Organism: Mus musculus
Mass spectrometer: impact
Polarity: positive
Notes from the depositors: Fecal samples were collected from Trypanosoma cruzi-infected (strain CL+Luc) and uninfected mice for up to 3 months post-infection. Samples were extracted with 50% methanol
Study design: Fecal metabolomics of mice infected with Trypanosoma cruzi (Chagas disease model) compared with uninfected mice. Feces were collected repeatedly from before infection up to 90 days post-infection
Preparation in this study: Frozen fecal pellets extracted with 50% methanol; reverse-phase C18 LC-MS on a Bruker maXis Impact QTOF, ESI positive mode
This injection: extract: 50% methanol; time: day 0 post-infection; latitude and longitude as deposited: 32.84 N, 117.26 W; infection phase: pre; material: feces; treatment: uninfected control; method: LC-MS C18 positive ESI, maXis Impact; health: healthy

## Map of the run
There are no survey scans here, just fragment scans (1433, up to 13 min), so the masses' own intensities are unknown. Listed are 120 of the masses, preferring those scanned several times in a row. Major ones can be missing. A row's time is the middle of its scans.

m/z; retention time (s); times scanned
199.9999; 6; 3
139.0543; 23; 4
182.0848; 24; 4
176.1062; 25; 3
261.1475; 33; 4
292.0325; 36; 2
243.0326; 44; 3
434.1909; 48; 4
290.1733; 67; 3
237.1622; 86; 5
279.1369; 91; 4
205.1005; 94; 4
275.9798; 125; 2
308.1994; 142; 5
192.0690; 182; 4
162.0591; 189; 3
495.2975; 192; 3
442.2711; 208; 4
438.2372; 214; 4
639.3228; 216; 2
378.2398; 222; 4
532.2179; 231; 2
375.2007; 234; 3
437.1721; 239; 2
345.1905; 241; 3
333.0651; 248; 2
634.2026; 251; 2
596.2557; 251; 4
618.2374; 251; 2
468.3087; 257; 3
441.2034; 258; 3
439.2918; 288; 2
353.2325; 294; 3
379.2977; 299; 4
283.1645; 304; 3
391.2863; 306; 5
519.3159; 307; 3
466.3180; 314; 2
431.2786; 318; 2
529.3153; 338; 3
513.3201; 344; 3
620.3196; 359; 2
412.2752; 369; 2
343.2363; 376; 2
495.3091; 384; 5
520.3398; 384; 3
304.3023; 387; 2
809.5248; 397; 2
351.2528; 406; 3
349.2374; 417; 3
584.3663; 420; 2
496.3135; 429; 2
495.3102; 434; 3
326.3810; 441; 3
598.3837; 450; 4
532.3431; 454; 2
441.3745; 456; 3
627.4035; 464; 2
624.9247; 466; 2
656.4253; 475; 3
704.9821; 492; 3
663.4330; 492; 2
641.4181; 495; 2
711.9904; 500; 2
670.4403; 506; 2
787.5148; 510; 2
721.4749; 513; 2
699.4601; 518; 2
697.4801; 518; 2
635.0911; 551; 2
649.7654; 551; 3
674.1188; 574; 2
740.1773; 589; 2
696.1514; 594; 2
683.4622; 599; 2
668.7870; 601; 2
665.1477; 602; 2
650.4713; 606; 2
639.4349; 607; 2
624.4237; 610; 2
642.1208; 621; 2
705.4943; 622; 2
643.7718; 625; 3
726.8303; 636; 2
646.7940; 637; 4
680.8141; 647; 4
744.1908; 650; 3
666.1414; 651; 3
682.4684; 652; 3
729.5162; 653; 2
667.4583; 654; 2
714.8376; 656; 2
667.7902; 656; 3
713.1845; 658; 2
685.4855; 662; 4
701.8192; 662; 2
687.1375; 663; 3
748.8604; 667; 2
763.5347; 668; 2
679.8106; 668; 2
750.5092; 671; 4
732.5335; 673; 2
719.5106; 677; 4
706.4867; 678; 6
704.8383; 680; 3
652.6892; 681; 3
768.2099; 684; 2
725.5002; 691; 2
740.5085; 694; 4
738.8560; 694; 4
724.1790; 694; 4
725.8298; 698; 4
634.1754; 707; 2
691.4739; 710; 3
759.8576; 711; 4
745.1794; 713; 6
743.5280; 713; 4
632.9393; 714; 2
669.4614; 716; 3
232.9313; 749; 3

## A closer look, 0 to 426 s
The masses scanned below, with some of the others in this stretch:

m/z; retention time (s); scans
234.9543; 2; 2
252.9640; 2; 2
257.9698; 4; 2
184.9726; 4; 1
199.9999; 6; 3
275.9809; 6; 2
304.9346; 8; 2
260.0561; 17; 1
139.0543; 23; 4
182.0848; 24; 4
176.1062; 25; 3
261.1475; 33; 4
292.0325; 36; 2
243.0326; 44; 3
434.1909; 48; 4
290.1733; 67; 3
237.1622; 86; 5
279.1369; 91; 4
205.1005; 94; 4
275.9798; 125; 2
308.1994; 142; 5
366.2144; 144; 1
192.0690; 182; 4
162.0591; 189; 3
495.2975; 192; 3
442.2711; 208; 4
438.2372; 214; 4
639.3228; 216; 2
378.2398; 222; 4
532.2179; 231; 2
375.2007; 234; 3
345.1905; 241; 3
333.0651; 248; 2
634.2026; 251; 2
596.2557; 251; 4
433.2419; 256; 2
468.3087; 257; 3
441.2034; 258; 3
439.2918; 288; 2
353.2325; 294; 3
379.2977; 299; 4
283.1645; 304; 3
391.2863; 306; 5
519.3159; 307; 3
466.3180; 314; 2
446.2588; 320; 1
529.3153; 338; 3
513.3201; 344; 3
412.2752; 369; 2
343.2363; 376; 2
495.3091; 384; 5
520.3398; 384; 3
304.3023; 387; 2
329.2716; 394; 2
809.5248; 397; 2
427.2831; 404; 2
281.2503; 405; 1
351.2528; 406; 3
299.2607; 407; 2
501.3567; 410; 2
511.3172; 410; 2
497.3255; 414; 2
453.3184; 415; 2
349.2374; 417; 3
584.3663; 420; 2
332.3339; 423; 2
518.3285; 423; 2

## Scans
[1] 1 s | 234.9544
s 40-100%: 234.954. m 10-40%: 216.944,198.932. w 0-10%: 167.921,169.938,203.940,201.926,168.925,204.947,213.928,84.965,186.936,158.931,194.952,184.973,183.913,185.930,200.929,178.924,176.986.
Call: Likely inorganic or metal-containing ion.

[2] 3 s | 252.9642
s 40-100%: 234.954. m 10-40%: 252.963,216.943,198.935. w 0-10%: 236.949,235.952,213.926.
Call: Likely inorganic or metal-containing ion.

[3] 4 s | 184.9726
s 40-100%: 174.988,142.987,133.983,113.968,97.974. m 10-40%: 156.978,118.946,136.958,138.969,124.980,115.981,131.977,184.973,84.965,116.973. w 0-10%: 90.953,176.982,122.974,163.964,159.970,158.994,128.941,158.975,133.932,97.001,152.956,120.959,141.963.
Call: Likely inorganic or metal-containing ion.

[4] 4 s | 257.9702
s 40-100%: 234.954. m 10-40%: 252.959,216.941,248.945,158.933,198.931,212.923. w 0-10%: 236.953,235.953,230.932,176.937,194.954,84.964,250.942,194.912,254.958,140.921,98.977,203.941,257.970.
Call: Likely inorganic or metal-containing ion.

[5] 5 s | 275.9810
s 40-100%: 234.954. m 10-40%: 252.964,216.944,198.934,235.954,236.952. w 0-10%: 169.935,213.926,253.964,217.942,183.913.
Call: Likely inorganic or metal-containing ion.

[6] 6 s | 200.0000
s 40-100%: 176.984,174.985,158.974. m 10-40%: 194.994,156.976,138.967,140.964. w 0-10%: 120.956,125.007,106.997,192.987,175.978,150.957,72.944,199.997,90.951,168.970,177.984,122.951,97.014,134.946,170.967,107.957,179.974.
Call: Likely inorganic or metal-containing ion.

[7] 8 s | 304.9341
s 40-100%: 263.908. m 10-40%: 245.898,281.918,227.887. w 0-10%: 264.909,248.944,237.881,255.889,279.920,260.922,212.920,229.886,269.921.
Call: Likely inorganic or metal-containing ion.

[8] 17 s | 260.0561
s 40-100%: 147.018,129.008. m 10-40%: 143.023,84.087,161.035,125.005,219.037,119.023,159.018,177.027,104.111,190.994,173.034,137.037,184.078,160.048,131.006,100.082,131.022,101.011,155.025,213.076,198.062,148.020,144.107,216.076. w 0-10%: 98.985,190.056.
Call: No confident match or formula.

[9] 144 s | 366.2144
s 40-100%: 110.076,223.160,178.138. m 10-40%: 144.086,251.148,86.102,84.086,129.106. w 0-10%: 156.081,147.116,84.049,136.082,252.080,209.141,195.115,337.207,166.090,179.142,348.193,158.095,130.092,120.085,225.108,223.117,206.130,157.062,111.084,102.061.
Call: Assigned product ions: 209.141 C10H17N4O+, 206.130 C11H16N3O+, 195.115 C10H15N2O2+, 157.062 C6H9N2O3+, 156.081 C11H10N+. Ion formula probably C17H28N5O4+.

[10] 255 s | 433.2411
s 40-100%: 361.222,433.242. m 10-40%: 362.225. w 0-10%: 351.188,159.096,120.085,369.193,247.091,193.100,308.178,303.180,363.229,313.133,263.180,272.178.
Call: Ion formula probably C19H38NaO9+.
Ranked candidates for C19H38O9 [M+Na]+:
  CCCCOCCOCCOCCOCCOCCOCCOCCC(=O)O, p=0.22
  other, p=0.78

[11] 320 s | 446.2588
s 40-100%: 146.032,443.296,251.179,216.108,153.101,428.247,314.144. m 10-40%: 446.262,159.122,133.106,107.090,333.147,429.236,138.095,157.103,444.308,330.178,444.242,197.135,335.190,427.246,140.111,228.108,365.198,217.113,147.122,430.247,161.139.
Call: Losses from the precursor: H2O to 428.247.

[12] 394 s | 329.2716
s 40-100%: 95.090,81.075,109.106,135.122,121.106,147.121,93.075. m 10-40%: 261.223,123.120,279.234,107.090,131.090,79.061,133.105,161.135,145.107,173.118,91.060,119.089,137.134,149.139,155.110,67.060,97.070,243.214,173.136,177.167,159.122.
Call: Assigned ions: 279.234 C18H31O2+, 261.223 C18H29O+, 173.118 C9H17O3+, 137.134 C10H17+. The ion is C19H37O4+. Some main peaks are unassigned, so the spectrum may be mixed.

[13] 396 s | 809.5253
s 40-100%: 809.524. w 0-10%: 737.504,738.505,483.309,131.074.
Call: Ion formula probably C39H78NaO15+. This ion alone may not settle the call.

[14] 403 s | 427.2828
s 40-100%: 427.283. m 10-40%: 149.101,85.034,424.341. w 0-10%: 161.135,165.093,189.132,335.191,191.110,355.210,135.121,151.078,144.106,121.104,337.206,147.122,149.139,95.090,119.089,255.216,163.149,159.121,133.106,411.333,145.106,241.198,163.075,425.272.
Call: Ion formula probably C25H40NaO4+. This ion alone may not settle the call.

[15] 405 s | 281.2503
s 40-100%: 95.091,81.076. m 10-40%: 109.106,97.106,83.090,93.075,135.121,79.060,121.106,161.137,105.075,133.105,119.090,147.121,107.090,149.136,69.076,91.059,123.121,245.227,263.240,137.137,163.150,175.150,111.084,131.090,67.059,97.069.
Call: Losses from the precursor: H2O to 263.240.

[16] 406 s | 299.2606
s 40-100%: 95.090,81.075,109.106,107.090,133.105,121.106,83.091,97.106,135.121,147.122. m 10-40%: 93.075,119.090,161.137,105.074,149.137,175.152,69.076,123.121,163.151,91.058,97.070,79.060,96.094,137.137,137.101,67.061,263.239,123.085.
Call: Losses from the precursor: 2 H2O to 263.239. Ion formula probably C18H35O3+. This scan alone may not settle the call. Some main peaks are unassigned, so the spectrum may be mixed.

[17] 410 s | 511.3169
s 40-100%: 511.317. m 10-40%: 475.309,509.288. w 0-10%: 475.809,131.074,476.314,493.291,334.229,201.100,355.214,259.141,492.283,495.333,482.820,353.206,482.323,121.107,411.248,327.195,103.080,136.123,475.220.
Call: Ion formula probably C26H49NaO6P+. This ion alone may not settle the call.

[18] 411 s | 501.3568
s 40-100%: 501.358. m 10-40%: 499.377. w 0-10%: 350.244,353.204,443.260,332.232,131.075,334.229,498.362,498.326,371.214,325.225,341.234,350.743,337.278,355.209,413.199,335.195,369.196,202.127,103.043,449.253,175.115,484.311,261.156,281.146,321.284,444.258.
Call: Ion formula probably C29H50NaO5+. This ion alone may not settle the call.

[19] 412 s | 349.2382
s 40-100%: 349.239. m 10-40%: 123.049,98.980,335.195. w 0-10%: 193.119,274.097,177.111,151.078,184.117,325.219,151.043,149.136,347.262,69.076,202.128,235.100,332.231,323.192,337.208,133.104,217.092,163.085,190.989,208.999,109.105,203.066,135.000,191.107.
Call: Ion formula probably C21H33O4+.

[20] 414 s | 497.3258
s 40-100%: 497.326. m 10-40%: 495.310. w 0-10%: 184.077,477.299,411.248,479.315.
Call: Ion formula probably C29H46NaO5+. This scan alone may not settle the call.

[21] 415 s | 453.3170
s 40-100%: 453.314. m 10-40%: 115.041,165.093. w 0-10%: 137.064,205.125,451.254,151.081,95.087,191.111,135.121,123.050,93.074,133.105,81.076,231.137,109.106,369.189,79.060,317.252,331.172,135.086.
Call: Candidate ion formulas, none certain: C25H45N2O3S+, score 0.16.

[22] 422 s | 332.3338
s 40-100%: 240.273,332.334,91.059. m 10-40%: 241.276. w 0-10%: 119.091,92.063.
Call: The ion is C23H42N+. This scan alone may not settle the call. Some main peaks are unassigned, so the spectrum may be mixed.

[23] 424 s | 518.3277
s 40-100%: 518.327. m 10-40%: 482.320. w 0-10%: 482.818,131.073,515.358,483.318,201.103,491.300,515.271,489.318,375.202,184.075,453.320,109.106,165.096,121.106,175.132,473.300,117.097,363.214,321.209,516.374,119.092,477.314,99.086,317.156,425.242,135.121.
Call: Ion formula probably C26H49NO7P+. This scan alone may not settle the call.

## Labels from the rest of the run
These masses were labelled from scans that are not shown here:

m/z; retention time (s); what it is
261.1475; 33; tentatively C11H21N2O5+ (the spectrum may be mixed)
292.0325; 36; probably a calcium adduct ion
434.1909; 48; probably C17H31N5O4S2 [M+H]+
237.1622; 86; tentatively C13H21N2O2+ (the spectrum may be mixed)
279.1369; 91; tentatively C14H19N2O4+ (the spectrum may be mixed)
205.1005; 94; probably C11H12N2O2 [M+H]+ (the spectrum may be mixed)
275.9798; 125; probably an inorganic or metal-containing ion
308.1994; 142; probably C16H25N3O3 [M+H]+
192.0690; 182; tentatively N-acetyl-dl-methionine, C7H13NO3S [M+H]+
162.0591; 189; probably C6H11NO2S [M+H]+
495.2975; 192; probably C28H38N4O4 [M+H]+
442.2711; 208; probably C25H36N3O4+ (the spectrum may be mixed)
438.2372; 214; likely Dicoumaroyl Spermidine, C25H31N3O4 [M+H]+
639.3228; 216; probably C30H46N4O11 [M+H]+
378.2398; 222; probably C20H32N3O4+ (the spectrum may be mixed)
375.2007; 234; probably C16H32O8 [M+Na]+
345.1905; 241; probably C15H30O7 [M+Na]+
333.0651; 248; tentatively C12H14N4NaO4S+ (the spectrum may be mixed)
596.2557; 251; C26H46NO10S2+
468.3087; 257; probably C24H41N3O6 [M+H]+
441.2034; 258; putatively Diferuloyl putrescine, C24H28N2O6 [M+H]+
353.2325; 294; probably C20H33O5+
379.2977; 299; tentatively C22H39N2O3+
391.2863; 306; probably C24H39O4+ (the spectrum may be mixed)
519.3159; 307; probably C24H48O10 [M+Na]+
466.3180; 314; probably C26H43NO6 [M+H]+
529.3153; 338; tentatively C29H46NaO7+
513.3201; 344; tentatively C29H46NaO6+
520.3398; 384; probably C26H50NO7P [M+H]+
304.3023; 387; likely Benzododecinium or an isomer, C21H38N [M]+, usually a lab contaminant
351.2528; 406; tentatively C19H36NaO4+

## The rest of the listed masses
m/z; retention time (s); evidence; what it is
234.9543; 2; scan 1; probably an inorganic or metal-containing ion
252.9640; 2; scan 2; probably an inorganic or metal-containing ion
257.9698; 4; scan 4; probably an inorganic or metal-containing ion
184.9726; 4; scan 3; probably an inorganic or metal-containing ion
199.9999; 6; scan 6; probably an inorganic or metal-containing ion
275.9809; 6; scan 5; probably an inorganic or metal-containing ion
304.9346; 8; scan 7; probably an inorganic or metal-containing ion
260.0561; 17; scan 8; unassigned
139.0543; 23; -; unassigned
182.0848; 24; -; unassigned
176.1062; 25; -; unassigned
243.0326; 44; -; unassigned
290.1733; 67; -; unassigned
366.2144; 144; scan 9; tentatively C17H28N5O4+
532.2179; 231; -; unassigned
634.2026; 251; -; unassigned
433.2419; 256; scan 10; tentatively C19H38NaO9+
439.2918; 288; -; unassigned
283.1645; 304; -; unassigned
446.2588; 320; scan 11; unassigned
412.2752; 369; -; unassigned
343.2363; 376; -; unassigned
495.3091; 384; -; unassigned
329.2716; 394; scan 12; probably C19H37O4+ (the spectrum may be mixed)
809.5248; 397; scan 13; tentatively C39H78NaO15+
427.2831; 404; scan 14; tentatively C25H40NaO4+
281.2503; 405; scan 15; unassigned
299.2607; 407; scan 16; tentatively C18H35O3+ (the spectrum may be mixed)
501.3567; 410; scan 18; tentatively C29H50NaO5+
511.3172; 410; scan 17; tentatively C26H49NaO6P+
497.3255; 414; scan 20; tentatively C29H46NaO5+
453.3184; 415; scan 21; unassigned
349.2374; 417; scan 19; tentatively C21H33O4+
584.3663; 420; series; probably a PEG-type polymer or detergent, one of a series 44.026 Da apart in neutral mass
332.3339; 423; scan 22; probably C23H42N+ (the spectrum may be mixed)
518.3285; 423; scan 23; tentatively C26H49NO7P+, in a PEG-type series, so probably a contaminant